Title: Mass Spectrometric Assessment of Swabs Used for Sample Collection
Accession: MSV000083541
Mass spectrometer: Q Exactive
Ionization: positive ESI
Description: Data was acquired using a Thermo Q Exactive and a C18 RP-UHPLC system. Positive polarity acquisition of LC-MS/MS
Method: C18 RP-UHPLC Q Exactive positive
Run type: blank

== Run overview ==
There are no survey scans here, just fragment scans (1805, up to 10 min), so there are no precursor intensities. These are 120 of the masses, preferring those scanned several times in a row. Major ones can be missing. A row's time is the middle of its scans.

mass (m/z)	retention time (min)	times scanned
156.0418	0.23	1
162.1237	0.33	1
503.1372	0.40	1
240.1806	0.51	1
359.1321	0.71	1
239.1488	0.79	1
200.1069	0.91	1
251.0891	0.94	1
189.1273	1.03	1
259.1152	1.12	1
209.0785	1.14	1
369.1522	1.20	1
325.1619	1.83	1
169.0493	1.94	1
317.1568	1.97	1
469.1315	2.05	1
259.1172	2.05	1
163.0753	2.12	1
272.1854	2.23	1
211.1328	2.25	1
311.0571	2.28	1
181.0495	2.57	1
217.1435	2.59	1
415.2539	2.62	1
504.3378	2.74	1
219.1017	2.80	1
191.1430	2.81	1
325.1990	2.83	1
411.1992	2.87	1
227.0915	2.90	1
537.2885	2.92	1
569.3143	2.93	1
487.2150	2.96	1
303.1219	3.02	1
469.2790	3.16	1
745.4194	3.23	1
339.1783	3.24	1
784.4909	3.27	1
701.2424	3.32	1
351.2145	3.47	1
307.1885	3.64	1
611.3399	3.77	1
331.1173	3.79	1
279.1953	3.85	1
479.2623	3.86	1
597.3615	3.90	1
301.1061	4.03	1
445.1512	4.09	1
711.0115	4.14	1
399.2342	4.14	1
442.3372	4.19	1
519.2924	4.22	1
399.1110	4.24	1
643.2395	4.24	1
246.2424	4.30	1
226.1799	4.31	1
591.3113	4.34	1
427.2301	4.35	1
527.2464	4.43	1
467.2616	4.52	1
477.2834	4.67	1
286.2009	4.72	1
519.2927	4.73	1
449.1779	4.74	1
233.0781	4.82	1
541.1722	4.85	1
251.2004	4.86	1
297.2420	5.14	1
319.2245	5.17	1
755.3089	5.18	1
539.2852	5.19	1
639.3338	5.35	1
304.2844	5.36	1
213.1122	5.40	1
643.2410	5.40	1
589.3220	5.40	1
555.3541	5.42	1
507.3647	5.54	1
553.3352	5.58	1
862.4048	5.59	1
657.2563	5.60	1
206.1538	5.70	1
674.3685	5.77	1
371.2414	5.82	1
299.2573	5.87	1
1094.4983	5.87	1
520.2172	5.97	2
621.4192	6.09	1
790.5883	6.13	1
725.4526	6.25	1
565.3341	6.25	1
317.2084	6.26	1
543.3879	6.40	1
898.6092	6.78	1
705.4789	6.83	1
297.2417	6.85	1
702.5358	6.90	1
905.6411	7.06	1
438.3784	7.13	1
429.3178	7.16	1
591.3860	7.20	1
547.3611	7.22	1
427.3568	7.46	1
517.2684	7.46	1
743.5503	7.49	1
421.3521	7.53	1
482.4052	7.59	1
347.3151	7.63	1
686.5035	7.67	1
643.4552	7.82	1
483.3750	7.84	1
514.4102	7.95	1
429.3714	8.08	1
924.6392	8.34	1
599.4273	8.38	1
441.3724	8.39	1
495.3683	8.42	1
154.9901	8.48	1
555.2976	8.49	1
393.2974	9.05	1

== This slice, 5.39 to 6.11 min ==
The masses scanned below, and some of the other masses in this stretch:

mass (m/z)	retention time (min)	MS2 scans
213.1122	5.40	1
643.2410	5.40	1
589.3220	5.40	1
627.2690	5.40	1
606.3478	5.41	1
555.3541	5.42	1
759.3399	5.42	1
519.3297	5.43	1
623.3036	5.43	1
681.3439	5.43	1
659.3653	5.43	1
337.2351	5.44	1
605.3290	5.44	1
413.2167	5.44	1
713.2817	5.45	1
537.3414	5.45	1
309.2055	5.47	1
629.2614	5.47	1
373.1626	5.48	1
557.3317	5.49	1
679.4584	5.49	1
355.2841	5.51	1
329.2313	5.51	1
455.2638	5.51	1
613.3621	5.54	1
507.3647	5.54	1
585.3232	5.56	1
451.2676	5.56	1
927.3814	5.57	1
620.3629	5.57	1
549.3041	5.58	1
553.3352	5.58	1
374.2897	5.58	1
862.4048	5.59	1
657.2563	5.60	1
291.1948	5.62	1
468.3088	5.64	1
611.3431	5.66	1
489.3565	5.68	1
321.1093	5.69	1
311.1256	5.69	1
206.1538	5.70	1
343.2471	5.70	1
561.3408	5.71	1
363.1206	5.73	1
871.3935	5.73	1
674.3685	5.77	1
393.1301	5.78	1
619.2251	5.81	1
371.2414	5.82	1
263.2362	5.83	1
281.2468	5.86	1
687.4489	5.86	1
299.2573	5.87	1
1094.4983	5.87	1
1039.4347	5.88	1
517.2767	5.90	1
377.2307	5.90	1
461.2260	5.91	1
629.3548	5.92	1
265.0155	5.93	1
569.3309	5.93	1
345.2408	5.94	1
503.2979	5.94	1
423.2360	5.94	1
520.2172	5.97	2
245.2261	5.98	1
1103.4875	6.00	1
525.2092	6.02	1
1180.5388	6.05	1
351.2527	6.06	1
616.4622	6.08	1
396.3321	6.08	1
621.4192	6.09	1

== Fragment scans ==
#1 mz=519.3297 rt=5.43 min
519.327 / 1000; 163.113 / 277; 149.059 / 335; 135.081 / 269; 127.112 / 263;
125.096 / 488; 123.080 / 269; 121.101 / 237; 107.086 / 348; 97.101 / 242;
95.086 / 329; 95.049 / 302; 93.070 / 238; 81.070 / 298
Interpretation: Small ions: 163.113 C11H15O+, 135.081 C9H11O+, 127.112 C8H15O+, 121.101 C9H13+, 107.086 C8H11+, 97.101 C7H13+, 95.086 C7H11+, 95.049 C6H7O+, 93.070 C7H9+, 81.070 C6H9+. Candidate ion formulas, none certain: C30H47O7+ 0.46. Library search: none. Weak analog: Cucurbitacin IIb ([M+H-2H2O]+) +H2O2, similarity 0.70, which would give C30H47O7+.

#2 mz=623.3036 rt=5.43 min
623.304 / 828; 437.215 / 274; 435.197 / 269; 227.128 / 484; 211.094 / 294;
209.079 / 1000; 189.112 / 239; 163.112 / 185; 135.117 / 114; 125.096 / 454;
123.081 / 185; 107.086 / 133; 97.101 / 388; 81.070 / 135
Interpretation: Best ion formula, uncertain: C30H48NaO12+. (p = 0.58).
Peak formulas, by exact mass:
  m/z 81.070 C6H9+
  m/z 97.101 C7H13+
  m/z 107.086 C8H11+
  m/z 135.117 C10H15+
  m/z 163.112 C11H15O+
  m/z 189.112 C9H17O4+
  m/z 209.079 C9H14NaO4+
  m/z 211.094 C9H16NaO4+
  m/z 227.128 C12H19O4+
  m/z 435.197 C21H32NaO8+
  m/z 437.215 C21H34NaO8+
  m/z 623.304 C30H48NaO12+ (precursor)

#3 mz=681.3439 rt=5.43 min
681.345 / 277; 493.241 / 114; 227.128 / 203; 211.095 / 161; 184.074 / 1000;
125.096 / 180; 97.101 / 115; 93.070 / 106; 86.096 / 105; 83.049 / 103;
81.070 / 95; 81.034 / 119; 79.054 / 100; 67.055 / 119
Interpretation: Small ions: 97.101 C7H13+, 93.070 C7H9+, 86.096 C5H12N+, 83.049 C5H7O+, 81.070 C6H9+, 81.034 C5H5O+, 79.054 C6H7+, 67.055 C5H7+. No confident formula. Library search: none.

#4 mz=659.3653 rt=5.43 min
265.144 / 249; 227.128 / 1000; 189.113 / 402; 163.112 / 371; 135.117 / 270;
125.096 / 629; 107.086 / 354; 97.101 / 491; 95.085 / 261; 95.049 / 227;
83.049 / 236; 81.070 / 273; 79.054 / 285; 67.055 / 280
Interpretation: Small ions: 135.117 C10H15+, 107.086 C8H11+, 97.101 C7H13+, 95.085 C7H11+, 95.049 C6H7O+, 83.049 C5H7O+, 81.070 C6H9+, 79.054 C6H7+, 67.055 C5H7+. Candidate ion formulas, none certain: C33H55O13+ 0.19. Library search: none.

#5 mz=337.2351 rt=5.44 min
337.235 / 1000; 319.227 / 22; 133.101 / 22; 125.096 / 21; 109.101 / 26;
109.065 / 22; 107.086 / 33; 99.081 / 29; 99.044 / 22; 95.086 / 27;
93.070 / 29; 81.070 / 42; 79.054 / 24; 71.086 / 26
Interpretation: Best ion formula, uncertain: C18H34NaO4+. (p = 0.56).
Peak formulas, by exact mass:
  m/z 71.086 C5H11+
  m/z 79.054 C6H7+
  m/z 81.070 C6H9+
  m/z 93.070 C7H9+
  m/z 95.086 C7H11+
  m/z 99.044 C5H7O2+
  m/z 99.081 C6H11O+
  m/z 107.086 C8H11+
  m/z 109.065 C7H9O+
  m/z 109.101 C8H13+
  m/z 133.101 C10H13+
  m/z 337.235 C18H34NaO4+ (precursor)

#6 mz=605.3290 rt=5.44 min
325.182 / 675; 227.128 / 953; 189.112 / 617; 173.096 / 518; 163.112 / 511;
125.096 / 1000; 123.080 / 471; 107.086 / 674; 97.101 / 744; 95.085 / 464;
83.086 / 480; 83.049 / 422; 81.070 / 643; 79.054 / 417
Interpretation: Small ions: 163.112 C11H15O+, 107.086 C8H11+, 97.101 C7H13+, 95.085 C7H11+, 83.086 C6H11+, 83.049 C5H7O+, 81.070 C6H9+, 79.054 C6H7+. Candidate ion formulas, none certain: C33H49O10+ 0.17. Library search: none.

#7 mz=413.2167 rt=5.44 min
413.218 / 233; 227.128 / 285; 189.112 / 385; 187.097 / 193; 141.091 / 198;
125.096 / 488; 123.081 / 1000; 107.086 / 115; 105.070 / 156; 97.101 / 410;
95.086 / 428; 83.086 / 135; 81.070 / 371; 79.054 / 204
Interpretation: Candidate ion formulas, none certain: C21H33O8+ 0.81. If right, neutral C21H32O8, [M+H]+. Assuming C21H33O8+: fragment formulas: 227.128 C12H19O4+, 189.112 C9H17O4+, 187.097 C9H15O4+, 141.091 C8H13O2+, 107.086 C8H11+, 105.070 C8H9+, 97.101 C7H13+, 95.086 C7H11+, 83.086 C6H11+, 81.070 C6H9+, 79.054 C6H7+. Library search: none.

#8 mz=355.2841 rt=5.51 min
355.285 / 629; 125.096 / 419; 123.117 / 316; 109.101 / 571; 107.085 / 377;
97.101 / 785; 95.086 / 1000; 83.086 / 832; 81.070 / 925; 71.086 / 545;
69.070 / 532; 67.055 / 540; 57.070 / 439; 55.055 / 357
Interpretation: Composition C21H39O4+; not identified further. (p = 1.00).
Peak formulas, by exact mass:
  m/z 55.055 C4H7+
  m/z 57.070 C4H9+
  m/z 67.055 C5H7+
  m/z 69.070 C5H9+
  m/z 71.086 C5H11+
  m/z 81.070 C6H9+
  m/z 83.086 C6H11+
  m/z 95.086 C7H11+
  m/z 97.101 C7H13+
  m/z 107.085 C8H11+
  m/z 109.101 C8H13+
  m/z 123.117 C9H15+
  m/z 355.285 C21H39O4+ (precursor)

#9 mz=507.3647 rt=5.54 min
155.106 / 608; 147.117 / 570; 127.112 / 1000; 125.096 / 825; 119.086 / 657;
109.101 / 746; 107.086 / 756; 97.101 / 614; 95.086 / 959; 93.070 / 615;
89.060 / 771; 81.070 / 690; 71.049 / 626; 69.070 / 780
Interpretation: Composition C30H51O6+; not identified further. (p = 0.93).
Peak formulas, by exact mass:
  m/z 69.070 C5H9+
  m/z 71.049 C4H7O+
  m/z 81.070 C6H9+
  m/z 93.070 C7H9+
  m/z 95.086 C7H11+
  m/z 97.101 C7H13+
  m/z 107.086 C8H11+
  m/z 109.101 C8H13+
  m/z 119.086 C9H11+
  m/z 127.112 C8H15O+
  m/z 147.117 C11H15+
  m/z 155.106 C9H15O2+

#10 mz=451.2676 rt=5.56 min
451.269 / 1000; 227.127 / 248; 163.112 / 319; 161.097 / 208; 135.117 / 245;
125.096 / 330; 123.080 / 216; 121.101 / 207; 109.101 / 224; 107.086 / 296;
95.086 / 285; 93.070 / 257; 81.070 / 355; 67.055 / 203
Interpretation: Composition C25H39O7+; not identified further. (p = 0.93).
Peak formulas, by exact mass:
  m/z 67.055 C5H7+
  m/z 81.070 C6H9+
  m/z 93.070 C7H9+
  m/z 95.086 C7H11+
  m/z 107.086 C8H11+
  m/z 109.101 C8H13+
  m/z 121.101 C9H13+
  m/z 135.117 C10H15+
  m/z 161.097 C11H13O+
  m/z 163.112 C11H15O+
  m/z 227.127 C12H19O4+
  m/z 451.269 C25H39O7+ (precursor)

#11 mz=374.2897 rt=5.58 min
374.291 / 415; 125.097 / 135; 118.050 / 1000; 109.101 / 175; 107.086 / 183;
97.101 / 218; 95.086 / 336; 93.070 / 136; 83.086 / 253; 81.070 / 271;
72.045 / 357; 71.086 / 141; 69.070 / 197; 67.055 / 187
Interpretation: Level 4: C20H39NO5 | [M+H]+.
Peak formulas, by exact mass:
  m/z 67.055 C5H7+
  m/z 69.070 C5H9+
  m/z 71.086 C5H11+
  m/z 72.045 C3H6NO+
  m/z 81.070 C6H9+
  m/z 83.086 C6H11+
  m/z 93.070 C7H9+
  m/z 95.086 C7H11+
  m/z 97.101 C7H13+
  m/z 107.086 C8H11+
  m/z 109.101 C8H13+
  m/z 118.050 C4H8NO3+
  m/z 374.291 C20H40NO5+ (precursor)

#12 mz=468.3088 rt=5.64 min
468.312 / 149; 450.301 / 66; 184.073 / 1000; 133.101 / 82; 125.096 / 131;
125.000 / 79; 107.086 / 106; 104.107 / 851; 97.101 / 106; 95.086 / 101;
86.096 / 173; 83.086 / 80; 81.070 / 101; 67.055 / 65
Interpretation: Lipid: LPC 14:0 (C22H46NO7P, [M+H]+). Branching and the place of the chain on the backbone are not determined.
Peak formulas, by exact mass:
  m/z 67.055 C5H7+
  m/z 81.070 C6H9+
  m/z 83.086 C6H11+
  m/z 86.096 C5H12N+
  m/z 95.086 C7H11+
  m/z 97.101 C7H13+
  m/z 104.107 C5H14NO+
  m/z 107.086 C8H11+
  m/z 125.000 C2H6O4P+
  m/z 133.101 C10H13+
  m/z 184.073 C5H15NO4P+
  m/z 468.312 C22H47NO7P+ (precursor)

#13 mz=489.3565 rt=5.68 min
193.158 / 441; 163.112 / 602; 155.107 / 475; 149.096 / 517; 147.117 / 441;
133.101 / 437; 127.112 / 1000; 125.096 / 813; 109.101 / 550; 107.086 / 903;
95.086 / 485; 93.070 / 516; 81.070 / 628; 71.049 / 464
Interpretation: Composition C30H49O5+; not identified further. (p = 1.00). Class: Prenol lipids.
Peak formulas, by exact mass:
  m/z 71.049 C4H7O+
  m/z 81.070 C6H9+
  m/z 93.070 C7H9+
  m/z 95.086 C7H11+
  m/z 107.086 C8H11+
  m/z 109.101 C8H13+
  m/z 127.112 C8H15O+
  m/z 133.101 C10H13+
  m/z 147.117 C11H15+
  m/z 149.096 C10H13O+
  m/z 155.107 C9H15O2+
  m/z 163.112 C11H15O+
  m/z 193.158 C13H21O+

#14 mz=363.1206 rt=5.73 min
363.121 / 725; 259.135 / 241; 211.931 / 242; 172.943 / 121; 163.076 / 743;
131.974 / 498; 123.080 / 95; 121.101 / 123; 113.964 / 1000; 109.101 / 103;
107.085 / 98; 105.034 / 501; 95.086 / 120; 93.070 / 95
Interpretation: Best ion formula, uncertain: C20H20NaO5+. Another ion of the same compound would help confirm this.

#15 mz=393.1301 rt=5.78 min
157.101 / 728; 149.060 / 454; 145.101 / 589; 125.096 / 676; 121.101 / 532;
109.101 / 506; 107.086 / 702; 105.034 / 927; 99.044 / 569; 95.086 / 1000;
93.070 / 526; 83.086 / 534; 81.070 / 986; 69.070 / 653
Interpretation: Formula C21H22O6 ([M+Na]+), rings plus double bonds: 11. No structure assigned.
Peak formulas, by exact mass:
  m/z 69.070 C5H9+
  m/z 81.070 C6H9+
  m/z 83.086 C6H11+
  m/z 93.070 C7H9+
  m/z 95.086 C7H11+
  m/z 99.044 C5H7O2+
  m/z 105.034 C7H5O+
  m/z 107.086 C8H11+
  m/z 109.101 C8H13+
  m/z 121.101 C9H13+
  m/z 145.101 C11H13+
  m/z 149.060 C9H9O2+
  m/z 157.101 C12H13+

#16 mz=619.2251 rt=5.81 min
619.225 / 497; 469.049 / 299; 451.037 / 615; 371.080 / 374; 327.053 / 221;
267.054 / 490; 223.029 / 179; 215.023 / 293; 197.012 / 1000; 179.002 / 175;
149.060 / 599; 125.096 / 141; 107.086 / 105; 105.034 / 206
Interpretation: Small ions: 107.086 C8H11+. No confident formula. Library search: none.

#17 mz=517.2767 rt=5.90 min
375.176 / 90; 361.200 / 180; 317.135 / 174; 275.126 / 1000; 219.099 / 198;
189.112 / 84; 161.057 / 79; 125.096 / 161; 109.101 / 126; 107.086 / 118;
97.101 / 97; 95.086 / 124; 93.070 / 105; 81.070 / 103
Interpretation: Small ions: 109.101 C8H13+, 107.086 C8H11+, 97.101 C7H13+, 95.086 C7H11+, 93.070 C7H9+, 81.070 C6H9+. Candidate ion formulas, none certain: C27H42NaO8+ 0.09. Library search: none.

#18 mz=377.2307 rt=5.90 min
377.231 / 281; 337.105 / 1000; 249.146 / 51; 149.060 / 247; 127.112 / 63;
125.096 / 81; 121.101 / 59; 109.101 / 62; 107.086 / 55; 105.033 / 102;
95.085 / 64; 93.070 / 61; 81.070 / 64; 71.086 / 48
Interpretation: Best ion formula, uncertain: C20H34NaO5+. Another ion of the same compound would help confirm this. Some main peaks are unassigned, so the spectrum may be mixed.

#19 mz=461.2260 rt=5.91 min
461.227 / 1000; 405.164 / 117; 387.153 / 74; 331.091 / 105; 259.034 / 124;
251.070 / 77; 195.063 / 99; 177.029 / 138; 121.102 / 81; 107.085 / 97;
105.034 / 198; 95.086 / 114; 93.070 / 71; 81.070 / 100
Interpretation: Best ion formula, uncertain: C20H39NaO8P+. Another ion of the same compound would help confirm this. (p = 0.63).
Peak formulas, by exact mass:
  m/z 81.070 C6H9+
  m/z 93.070 C7H9+
  m/z 95.086 C7H11+
  m/z 105.034 C7H5O+
  m/z 107.085 C8H11+
  m/z 121.102 C9H13+
  m/z 177.029 C4H11NaO4P+
  m/z 195.063 C8H12NaO4+
  m/z 259.034 C8H13NaO6P+
  m/z 331.091 C12H21NaO7P+
  m/z 387.153 C16H29NaO7P+ loss of C4H10O
  m/z 405.164 C16H31NaO8P+ loss of C4H8
  m/z 461.227 C20H39NaO8P+ (precursor)

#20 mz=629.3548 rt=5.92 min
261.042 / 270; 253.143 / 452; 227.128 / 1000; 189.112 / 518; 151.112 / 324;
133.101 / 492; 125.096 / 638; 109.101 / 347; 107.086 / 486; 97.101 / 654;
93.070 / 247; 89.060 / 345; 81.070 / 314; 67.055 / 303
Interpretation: Likely formula C32H52O12 ([M+H]+, ion C32H53O12+). (p = 0.74).
Peak formulas, by exact mass:
  m/z 67.055 C5H7+
  m/z 81.070 C6H9+
  m/z 89.060 C4H9O2+
  m/z 93.070 C7H9+
  m/z 97.101 C7H13+
  m/z 107.086 C8H11+
  m/z 109.101 C8H13+
  m/z 133.101 C10H13+
  m/z 151.112 C10H15O+
  m/z 189.112 C9H17O4+
  m/z 227.128 C12H19O4+
  m/z 253.143 C14H21O4+

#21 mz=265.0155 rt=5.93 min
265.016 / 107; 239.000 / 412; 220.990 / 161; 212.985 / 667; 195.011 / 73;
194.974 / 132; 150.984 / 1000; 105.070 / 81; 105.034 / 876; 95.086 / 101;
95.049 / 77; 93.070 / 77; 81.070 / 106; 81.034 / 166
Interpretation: Probably not a sample metabolite as such: iron adduct ion, FeC11H13O4+. (p = 0.84)

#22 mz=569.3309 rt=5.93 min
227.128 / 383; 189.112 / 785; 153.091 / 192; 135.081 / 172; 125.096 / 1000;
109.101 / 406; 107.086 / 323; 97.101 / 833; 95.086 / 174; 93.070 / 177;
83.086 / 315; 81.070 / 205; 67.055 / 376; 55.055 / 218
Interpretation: Candidate ion formulas, none certain: C30H49O10+ 0.81. Assuming C30H49O10+: fragment formulas: 227.128 C12H19O4+, 189.112 C9H17O4+, 153.091 C9H13O2+, 135.081 C9H11O+, 109.101 C8H13+, 107.086 C8H11+, 97.101 C7H13+, 95.086 C7H11+, 93.070 C7H9+, 83.086 C6H11+, 81.070 C6H9+, 67.055 C5H7+, 55.055 C4H7+. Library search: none.

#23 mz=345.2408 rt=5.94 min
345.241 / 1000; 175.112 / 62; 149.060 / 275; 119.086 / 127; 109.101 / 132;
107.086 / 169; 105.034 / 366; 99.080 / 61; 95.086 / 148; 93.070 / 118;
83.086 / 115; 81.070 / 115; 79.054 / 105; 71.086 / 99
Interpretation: Best ion formula, uncertain: C22H33O3+. Another ion of the same compound would help confirm this. (p = 0.82).
Peak formulas, by exact mass:
  m/z 71.086 C5H11+
  m/z 79.054 C6H7+
  m/z 81.070 C6H9+
  m/z 83.086 C6H11+
  m/z 93.070 C7H9+
  m/z 95.086 C7H11+
  m/z 99.080 C6H11O+
  m/z 105.034 C7H5O+
  m/z 107.086 C8H11+
  m/z 109.101 C8H13+
  m/z 119.086 C9H11+
  m/z 149.060 C9H9O2+
  m/z 175.112 C12H15O+
  m/z 345.241 C22H33O3+ (precursor)

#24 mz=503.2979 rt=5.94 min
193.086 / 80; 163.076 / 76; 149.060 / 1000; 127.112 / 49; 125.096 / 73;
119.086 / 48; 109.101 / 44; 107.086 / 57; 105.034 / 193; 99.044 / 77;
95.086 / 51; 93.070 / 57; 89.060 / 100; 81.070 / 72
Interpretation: Best ion formula, uncertain: C22H48O10P+. The call may need more than this one scan. (p = 0.54).
Possible structures for C22H47O10P [M+H]+ (probability):
  CCCCOCCOCCOP(=O)(OCCOCCOCCC)OCCOCCOCCC (in silico): 10%
  something else: 90%
Peak formulas, by exact mass:
  m/z 81.070 C6H9+
  m/z 89.060 C4H9O2+
  m/z 93.070 C7H9+
  m/z 95.086 C7H11+
  m/z 99.044 C5H7O2+
  m/z 105.034 C7H5O+
  m/z 107.086 C8H11+
  m/z 109.101 C8H13+
  m/z 119.086 C9H11+
  m/z 127.112 C8H15O+
  m/z 149.060 C9H9O2+
  m/z 163.076 C10H11O2+
  m/z 193.086 C11H13O3+

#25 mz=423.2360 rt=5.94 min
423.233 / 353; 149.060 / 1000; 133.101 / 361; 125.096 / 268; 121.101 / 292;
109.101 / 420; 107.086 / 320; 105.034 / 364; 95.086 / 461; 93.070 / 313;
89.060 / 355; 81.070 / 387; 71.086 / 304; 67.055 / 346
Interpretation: Small ions: 133.101 C10H13+, 121.101 C9H13+, 109.101 C8H13+, 107.086 C8H11+, 95.086 C7H11+, 93.070 C7H9+, 89.060 C4H9O2+, 81.070 C6H9+, 71.086 C5H11+, 67.055 C5H7+. Possible markers: 89.060 (polyethylene glycol unit). No confident formula. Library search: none.

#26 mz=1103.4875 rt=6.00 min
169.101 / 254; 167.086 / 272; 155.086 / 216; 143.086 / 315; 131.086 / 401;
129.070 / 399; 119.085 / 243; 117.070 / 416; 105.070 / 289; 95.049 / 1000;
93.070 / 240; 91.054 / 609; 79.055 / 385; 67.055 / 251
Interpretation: Small ions: 169.101 C13H13+, 155.086 C12H11+, 143.086 C11H11+, 131.086 C10H11+, 129.070 C10H9+, 119.085 C9H11+, 117.070 C9H9+, 105.070 C8H9+, 95.049 C6H7O+, 93.070 C7H9+, 91.054 C7H7+, 79.055 C6H7+, 67.055 C5H7+. Possible markers: 91.054 (benzyl or tropylium). No confident formula. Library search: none.

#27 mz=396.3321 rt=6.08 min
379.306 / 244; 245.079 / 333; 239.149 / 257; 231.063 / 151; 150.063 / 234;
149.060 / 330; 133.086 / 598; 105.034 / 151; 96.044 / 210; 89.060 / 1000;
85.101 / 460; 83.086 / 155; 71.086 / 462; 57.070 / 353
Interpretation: Composition C20H46NO6+; not identified further. (p = 0.99).
Peak formulas, by exact mass:
  m/z 57.070 C4H9+
  m/z 71.086 C5H11+
  m/z 83.086 C6H11+
  m/z 85.101 C6H13+
  m/z 89.060 C4H9O2+
  m/z 105.034 C7H5O+
  m/z 133.086 C6H13O3+
  m/z 239.149 C10H23O6+
  m/z 379.306 C20H43O6+ loss of NH3

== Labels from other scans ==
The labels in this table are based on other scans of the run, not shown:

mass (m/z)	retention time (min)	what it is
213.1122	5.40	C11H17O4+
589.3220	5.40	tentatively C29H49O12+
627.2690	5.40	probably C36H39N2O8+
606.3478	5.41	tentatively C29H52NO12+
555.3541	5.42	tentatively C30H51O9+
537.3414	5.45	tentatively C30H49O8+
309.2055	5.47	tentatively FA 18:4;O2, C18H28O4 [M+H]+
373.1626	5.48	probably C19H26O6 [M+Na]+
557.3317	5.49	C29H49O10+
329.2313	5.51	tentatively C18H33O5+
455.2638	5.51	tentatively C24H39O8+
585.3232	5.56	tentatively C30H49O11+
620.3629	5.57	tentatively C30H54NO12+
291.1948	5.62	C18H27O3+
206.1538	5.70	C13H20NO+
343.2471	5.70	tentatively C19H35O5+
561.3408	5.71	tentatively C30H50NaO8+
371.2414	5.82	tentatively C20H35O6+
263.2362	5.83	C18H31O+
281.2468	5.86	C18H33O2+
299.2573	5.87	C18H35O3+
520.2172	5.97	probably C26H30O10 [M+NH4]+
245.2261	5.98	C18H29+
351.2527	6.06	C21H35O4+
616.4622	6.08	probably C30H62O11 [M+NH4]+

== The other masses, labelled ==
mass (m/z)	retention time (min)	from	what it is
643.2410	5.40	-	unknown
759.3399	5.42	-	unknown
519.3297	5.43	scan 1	unknown
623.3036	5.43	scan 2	tentatively C30H48NaO12+
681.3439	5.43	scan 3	unknown
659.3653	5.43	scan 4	unknown
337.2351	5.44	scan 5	tentatively C18H34NaO4+
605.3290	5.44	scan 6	unknown
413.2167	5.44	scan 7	unknown
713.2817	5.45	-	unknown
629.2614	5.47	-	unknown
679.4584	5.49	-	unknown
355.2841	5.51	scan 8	C21H39O4+
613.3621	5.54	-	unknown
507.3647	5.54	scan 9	C30H51O6+
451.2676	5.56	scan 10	C25H39O7+
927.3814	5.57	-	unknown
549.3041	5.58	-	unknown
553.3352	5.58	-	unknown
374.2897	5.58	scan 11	probably C20H39NO5 [M+H]+
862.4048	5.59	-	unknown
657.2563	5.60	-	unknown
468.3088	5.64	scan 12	LPC 14:0, C22H46NO7P [M+H]+
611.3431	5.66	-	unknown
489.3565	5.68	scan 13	C30H49O5+
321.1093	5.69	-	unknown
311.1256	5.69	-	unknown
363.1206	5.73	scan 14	tentatively C20H20NaO5+
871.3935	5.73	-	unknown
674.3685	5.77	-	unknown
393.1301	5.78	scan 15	probably C21H22O6 [M+Na]+
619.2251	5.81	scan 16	unknown
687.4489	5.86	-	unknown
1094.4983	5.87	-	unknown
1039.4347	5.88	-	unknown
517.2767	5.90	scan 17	unknown
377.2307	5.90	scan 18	tentatively C20H34NaO5+ (the spectrum may be mixed)
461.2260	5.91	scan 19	tentatively C20H39NaO8P+
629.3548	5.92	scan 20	probably C32H52O12 [M+H]+
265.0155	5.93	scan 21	probably an iron adduct ion
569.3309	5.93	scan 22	unknown
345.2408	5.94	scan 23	tentatively C22H33O3+
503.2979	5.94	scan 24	tentatively C22H48O10P+
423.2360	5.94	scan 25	unknown
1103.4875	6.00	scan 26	unknown
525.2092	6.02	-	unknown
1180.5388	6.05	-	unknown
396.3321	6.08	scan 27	C20H46NO6+
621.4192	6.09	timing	probably [M+Na]+ of the molecule that gives 616.4622 (C30H62O11)

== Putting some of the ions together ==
- At 6.08 min, 2 masses probably come from one molecule, C30H62O11: 616.4622 [M+NH4]+ and 621.4192 [M+Na]+.